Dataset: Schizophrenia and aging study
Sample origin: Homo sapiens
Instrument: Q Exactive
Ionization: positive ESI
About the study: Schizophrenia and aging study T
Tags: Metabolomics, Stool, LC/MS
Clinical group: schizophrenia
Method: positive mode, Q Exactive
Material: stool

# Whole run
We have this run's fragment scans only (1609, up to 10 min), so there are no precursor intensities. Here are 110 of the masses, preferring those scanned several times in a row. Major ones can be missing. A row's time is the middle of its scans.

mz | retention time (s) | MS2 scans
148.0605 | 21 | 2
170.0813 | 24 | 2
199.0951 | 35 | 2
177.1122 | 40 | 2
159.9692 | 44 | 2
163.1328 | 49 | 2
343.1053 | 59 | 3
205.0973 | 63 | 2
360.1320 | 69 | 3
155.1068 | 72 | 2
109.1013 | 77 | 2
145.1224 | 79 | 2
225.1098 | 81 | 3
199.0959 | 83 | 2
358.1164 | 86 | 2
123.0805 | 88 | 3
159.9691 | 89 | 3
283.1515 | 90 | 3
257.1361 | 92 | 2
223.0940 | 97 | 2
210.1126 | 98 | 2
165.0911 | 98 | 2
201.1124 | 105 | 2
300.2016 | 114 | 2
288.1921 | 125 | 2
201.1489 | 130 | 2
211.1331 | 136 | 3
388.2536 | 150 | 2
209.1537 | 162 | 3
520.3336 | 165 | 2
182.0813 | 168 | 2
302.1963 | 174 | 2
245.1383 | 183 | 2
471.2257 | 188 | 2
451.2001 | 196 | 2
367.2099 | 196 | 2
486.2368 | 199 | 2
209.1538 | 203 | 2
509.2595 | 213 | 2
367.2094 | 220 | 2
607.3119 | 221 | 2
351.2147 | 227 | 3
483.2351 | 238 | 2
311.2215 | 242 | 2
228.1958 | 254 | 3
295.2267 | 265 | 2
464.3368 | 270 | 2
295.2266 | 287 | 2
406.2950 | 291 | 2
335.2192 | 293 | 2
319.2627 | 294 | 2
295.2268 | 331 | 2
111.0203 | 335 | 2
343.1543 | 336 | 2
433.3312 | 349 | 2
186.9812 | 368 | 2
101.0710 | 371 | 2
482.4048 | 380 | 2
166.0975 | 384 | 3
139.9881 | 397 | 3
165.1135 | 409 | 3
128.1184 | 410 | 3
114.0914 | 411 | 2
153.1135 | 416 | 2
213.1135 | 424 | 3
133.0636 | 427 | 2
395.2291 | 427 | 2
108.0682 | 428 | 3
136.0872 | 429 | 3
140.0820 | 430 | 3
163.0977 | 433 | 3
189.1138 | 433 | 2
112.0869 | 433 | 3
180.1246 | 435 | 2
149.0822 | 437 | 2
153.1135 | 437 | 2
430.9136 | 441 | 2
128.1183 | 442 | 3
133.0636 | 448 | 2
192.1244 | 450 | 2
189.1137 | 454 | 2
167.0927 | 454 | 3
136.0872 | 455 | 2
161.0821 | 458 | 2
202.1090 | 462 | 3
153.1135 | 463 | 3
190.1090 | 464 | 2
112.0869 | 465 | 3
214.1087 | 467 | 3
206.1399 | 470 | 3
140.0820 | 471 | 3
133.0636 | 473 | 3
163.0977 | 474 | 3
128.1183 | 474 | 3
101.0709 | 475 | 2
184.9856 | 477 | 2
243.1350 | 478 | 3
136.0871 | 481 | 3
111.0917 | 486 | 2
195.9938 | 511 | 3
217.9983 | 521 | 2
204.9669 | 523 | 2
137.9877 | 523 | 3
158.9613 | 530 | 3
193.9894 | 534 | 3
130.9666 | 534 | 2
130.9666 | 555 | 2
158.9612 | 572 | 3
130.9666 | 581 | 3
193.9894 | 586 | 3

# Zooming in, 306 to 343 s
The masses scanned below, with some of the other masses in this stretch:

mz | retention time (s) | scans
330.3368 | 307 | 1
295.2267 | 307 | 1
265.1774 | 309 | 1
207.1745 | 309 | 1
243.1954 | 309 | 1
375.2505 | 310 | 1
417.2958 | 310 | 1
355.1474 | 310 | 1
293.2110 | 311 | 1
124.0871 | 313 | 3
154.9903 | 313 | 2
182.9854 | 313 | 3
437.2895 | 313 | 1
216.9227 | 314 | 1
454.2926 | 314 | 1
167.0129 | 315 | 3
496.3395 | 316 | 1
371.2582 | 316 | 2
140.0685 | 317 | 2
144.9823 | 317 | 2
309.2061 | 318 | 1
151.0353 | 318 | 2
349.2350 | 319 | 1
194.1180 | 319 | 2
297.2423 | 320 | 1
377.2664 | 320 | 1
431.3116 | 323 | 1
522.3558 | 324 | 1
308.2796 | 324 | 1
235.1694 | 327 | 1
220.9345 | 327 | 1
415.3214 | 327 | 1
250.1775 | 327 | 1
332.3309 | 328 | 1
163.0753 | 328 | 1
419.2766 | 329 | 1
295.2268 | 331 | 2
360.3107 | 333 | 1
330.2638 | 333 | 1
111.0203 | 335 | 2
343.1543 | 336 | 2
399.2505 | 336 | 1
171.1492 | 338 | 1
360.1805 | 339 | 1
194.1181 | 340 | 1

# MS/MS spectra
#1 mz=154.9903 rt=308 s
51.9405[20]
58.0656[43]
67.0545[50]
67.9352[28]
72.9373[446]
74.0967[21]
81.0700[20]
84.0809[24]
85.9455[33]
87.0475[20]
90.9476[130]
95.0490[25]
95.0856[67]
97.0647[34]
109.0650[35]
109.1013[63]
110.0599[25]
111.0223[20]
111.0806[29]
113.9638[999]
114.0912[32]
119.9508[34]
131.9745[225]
Likely inorganic or metal-containing ion.

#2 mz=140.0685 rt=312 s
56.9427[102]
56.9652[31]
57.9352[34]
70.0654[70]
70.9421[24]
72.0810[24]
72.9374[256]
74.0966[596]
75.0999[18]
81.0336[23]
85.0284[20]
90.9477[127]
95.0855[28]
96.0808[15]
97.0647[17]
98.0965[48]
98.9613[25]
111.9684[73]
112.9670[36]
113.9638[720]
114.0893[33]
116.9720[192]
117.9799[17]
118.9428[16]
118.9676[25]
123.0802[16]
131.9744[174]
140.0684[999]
Small ions: 70.0654 C4H8N+.

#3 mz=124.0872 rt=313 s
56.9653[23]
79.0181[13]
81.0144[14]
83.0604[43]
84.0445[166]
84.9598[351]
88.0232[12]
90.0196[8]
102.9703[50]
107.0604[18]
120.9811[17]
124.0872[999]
Ion formula probably C6H10N3+. The call may need more than this one scan.

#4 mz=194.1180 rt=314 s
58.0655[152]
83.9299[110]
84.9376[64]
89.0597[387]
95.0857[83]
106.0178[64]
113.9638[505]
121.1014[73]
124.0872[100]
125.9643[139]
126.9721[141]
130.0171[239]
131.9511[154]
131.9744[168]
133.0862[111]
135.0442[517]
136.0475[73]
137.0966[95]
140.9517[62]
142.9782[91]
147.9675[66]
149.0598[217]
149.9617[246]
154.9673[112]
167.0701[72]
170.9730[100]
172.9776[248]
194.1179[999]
Mass differences fit C2H7N to 149.0598, C3H9N to 135.0442. Ion formula probably C11H16NO2+. A better scan would help confirm this.

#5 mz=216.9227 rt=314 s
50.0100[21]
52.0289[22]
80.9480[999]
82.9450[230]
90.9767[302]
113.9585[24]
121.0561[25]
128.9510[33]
Reads as salt cluster ion (C2O2ClF3Na3+).

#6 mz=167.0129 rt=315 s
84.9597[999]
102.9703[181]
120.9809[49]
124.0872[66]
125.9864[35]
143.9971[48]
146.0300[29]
Reads as calcium adduct ion (CaC5H7N2O2+).

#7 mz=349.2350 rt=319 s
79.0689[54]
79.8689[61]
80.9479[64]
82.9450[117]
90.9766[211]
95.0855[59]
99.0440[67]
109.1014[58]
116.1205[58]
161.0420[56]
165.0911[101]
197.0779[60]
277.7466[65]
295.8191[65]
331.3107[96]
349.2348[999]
Composition C19H34NaO4+; not identified further. Another ion of the same compound would help confirm this.

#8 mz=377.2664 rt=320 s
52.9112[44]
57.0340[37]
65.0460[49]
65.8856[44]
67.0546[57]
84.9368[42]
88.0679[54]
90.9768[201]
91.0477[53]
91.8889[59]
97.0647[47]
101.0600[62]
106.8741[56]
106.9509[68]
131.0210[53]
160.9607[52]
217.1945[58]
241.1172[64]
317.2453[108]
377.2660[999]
Mass differences fit C2H4O2 to 317.2453. Ion formula probably C21H38NaO4+. Another ion of the same compound would help confirm this.

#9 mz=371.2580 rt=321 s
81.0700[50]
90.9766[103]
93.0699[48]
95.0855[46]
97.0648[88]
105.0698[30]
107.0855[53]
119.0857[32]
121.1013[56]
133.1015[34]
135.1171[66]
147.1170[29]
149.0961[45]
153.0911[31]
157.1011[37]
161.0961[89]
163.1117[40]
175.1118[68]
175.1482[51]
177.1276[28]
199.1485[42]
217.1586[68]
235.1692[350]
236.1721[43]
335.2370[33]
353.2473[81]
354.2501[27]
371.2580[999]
Mass differences fit H2O to 353.2473. Likely 3-oxochola-4,6-dien-24-oate, CC(CCC(=O)O)C1CCC2C3C=CC4=CC(=O)CCC4(C)C3CCC12C (C24H34O3, [M+H]+).
Structure candidates for C24H34O3 [M+H]+, most likely first: 0.86 3-oxochola-4,6-dien-24-oate, CC(CCC(=O)O)C1CCC2C3C=CC4=CC(=O)CCC4(C)C3CCC12C; 0.03 C=CCC1CC2=CC(=O)CCC2(C)C2CCC3(C)C(CC(=O)O)CCC3C12; 0.11 other

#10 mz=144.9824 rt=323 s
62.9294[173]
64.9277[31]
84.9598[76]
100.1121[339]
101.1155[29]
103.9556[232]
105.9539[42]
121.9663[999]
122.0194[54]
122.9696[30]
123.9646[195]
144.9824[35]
Likely inorganic or metal-containing ion.

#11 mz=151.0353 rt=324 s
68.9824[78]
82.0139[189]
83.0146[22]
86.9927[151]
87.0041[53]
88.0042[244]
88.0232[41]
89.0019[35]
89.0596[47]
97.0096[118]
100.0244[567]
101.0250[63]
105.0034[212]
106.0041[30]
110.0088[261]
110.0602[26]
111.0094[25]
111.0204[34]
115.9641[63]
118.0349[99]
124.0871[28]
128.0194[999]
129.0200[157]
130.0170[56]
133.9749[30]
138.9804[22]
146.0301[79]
Reads as magnesium adduct ion (MgC5H7N2O2+).

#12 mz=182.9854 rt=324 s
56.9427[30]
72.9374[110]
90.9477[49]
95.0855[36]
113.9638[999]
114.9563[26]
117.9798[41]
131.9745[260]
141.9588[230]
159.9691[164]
Likely inorganic or metal-containing ion.

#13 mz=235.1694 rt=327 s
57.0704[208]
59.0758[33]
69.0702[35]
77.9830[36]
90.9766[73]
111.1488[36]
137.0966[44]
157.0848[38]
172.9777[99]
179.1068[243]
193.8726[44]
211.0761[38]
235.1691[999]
Mass differences fit C4H8 to 179.1068. Likely 3,5-Ditert-butyl-4-hydroxybenzaldehyde, CC(C)(C)c1cc(C=O)cc(C(C)(C)C)c1O (C15H22O2, [M+H]+).
Structure candidates for C15H22O2 [M+H]+, most likely first: 0.81 3,5-Ditert-butyl-4-hydroxybenzaldehyde, CC(C)(C)c1cc(C=O)cc(C(C)(C)C)c1O; 0.08 3,5-Di-tert-butylsalicylaldehyde, CC(C)(C)c1cc(C=O)c(O)c(C(C)(C)C)c1; 0.11 other

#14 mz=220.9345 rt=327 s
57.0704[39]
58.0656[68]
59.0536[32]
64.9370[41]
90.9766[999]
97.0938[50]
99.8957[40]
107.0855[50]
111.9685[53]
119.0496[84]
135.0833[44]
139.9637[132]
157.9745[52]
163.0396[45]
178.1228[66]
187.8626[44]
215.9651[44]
Likely inorganic or metal-containing ion.

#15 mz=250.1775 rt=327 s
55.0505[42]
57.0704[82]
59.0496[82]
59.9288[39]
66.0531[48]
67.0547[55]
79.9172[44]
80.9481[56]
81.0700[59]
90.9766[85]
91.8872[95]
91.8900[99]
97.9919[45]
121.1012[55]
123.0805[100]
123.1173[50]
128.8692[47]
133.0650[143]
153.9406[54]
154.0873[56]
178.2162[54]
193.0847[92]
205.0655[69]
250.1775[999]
Composition C13H25NNaO2+; not identified further. Another ion of the same compound would help confirm this.

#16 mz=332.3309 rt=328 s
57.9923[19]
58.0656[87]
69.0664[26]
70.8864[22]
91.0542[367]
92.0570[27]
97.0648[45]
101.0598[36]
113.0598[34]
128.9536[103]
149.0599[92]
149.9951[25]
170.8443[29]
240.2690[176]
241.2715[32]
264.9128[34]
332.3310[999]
Composition C23H42N+; not identified further. A better scan would help confirm this.

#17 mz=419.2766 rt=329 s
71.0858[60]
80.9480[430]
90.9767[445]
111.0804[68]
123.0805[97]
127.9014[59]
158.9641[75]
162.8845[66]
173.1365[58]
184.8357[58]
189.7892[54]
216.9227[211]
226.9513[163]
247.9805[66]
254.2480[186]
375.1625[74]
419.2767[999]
Ion formula probably C23H40NaO5+. A better scan would help confirm this. Some main peaks are unassigned, so the spectrum may be mixed.

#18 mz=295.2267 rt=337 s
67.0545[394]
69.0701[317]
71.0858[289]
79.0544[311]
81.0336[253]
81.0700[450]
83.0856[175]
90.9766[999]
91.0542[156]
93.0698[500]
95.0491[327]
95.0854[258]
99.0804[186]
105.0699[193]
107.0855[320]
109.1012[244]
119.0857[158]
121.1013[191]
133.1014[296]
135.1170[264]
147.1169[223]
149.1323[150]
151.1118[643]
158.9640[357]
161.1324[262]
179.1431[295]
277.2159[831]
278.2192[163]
Mass differences fit H2O to 277.2159. Peaks explained: 277.2159 C18H29O2+, 151.1118 C10H15O+, 93.0698 C7H9+, 81.0700 C6H9+. Ion C18H31O3+, likely [M+H]+ of C18H30O3; structure open.

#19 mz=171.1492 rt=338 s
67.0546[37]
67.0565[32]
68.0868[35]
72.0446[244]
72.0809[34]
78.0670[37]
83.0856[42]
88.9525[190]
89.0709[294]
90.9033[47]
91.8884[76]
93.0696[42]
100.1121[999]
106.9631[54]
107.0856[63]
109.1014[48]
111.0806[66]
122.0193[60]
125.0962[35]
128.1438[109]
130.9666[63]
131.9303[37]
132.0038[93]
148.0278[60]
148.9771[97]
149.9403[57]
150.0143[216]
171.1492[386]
Mass differences fit HNCO to 128.1438. Fragment formulas: 100.1121 C6H14N+, 89.0709 C3H9N2O+, 72.0446 C3H6NO+. Ion C9H19N2O+, likely [M+H]+ of C9H18N2O; structure open.

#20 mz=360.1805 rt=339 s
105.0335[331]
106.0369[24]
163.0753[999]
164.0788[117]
Fragment formulas: 163.0753 C10H11O2+, 105.0335 C7H5O+. [M+NH4]+ of C20H22O5; best candidate, uncertain: Di(propylene glycol) dibenzoate, CC(COCC(C)OC(=O)c1ccccc1)OC(=O)c1ccccc1.
Structure candidates for C20H22O5 [M+NH4]+, most likely first: 0.63 Di(propylene glycol) dibenzoate, CC(COCC(C)OC(=O)c1ccccc1)OC(=O)c1ccccc1; 0.14 2-(2-benzoyloxypropoxy)propyl benzoate, CC(COC(=O)c1ccccc1)OCC(C)OC(=O)c1ccccc1; 0.06 2-(1-benzoyloxypropan-2-yloxy)propyl benzoate, CC(COC(=O)c1ccccc1)OC(C)COC(=O)c1ccccc1; 0.04 3-(3-benzoyloxypropoxy)propyl benzoate, O=C(OCCCOCCCOC(=O)c1ccccc1)c1ccccc1; 0.13 other

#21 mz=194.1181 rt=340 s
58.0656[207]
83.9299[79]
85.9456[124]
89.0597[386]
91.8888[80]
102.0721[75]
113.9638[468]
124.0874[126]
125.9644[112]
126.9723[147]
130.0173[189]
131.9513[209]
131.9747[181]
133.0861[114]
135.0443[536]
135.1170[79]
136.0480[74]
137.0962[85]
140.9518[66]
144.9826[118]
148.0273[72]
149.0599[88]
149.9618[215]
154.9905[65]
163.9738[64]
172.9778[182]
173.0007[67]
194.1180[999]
Mass differences fit C2H7N to 149.0599, C3H9N to 135.0443. Ion formula probably C11H16NO2+. A better scan would help confirm this.

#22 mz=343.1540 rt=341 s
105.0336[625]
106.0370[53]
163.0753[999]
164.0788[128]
Comes out with scan 20, and the two masses fit one molecule, C20H22O5, as [M+NH4]+ there and [M+H]+ here. Peaks explained: 163.0753 C10H11O2+, 105.0336 C7H5O+. [M+H]+ of C20H22O5; best candidate, uncertain: Di(propylene glycol) dibenzoate, CC(COCC(C)OC(=O)c1ccccc1)OC(=O)c1ccccc1.
Structure candidates for C20H22O5 [M+H]+, most likely first: 0.61 Di(propylene glycol) dibenzoate, CC(COCC(C)OC(=O)c1ccccc1)OC(=O)c1ccccc1; 0.11 2-(2-benzoyloxypropoxy)propyl benzoate, CC(COC(=O)c1ccccc1)OCC(C)OC(=O)c1ccccc1; 0.10 3-(3-benzoyloxypropoxy)propyl benzoate, O=C(OCCCOCCCOC(=O)c1ccccc1)c1ccccc1; 0.09 2-(1-benzoyloxypropan-2-yloxy)propyl benzoate, CC(COC(=O)c1ccccc1)OC(C)COC(=O)c1ccccc1; 0.09 other

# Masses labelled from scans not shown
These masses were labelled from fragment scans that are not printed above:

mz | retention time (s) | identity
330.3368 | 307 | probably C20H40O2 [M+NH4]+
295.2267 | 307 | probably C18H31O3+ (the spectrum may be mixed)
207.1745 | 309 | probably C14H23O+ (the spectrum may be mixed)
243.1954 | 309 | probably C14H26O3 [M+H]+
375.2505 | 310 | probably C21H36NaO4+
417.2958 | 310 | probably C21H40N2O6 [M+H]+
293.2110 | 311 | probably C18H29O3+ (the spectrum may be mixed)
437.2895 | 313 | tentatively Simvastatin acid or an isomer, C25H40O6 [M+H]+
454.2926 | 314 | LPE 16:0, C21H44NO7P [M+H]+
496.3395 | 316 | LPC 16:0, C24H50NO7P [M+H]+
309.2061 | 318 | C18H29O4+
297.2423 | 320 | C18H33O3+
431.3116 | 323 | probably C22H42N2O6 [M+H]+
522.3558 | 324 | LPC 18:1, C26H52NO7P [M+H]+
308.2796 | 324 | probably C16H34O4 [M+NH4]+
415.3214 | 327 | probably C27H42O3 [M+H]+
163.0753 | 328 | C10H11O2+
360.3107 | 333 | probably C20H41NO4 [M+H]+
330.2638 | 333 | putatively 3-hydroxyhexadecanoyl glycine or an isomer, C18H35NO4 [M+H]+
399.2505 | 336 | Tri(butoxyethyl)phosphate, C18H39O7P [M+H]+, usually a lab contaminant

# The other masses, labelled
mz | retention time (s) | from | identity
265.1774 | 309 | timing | probably [M+Na]+ of the molecule that gives 243.1954 (C14H26O3)
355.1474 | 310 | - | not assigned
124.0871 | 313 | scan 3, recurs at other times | tentatively C6H10N3+ (perhaps background, or a peak's tail)
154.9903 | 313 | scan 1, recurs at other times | probably an inorganic or metal-containing ion (perhaps background, or a peak's tail)
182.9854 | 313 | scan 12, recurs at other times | probably an inorganic or metal-containing ion (perhaps background, or a peak's tail)
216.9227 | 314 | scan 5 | probably a salt cluster ion
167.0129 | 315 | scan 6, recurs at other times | probably a calcium adduct ion (perhaps background, or a peak's tail)
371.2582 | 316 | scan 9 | likely 3-oxochola-4,6-dien-24-oate, C24H34O3 [M+H]+
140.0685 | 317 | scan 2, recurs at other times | not assigned (perhaps background, or a peak's tail)
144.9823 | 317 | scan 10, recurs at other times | probably an inorganic or metal-containing ion (perhaps background, or a peak's tail)
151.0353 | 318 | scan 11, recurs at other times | probably a magnesium adduct ion (perhaps background, or a peak's tail)
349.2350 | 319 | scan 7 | probably C19H34NaO4+
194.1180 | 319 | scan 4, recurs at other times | tentatively C11H16NO2+ (perhaps background, or a peak's tail)
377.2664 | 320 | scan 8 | tentatively C21H38NaO4+
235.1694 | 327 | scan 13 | likely 3,5-Ditert-butyl-4-hydroxybenzaldehyde, C15H22O2 [M+H]+, usually a lab contaminant
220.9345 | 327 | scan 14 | probably an inorganic or metal-containing ion
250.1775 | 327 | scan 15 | probably C13H25NNaO2+
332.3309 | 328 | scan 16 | probably C23H42N+
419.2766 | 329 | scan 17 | tentatively C23H40NaO5+ (the spectrum may be mixed)
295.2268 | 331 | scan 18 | probably C18H30O3 [M+H]+
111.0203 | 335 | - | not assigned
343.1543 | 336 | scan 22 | tentatively Di(propylene glycol) dibenzoate, C20H22O5 [M+H]+, usually a lab contaminant
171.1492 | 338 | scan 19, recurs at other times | probably C9H18N2O [M+H]+ (perhaps background, or a peak's tail)
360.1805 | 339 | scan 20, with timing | probably [M+NH4]+ of the molecule that gives 343.1543 (tentatively Di(propylene glycol) dibenzoate), usually a lab contaminant
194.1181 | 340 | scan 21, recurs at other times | tentatively C11H16NO2+ (perhaps background, or a peak's tail)

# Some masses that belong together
- At 309 s, 2 masses probably come from one molecule, C14H26O3: 243.1954 [M+H]+ and 265.1774 [M+Na]+.
- At 336 s, 2 masses probably come from one molecule, tentatively Di(propylene glycol) dibenzoate (C20H22O5), usually a lab contaminant: 343.1543 [M+H]+ and 360.1805 [M+NH4]+.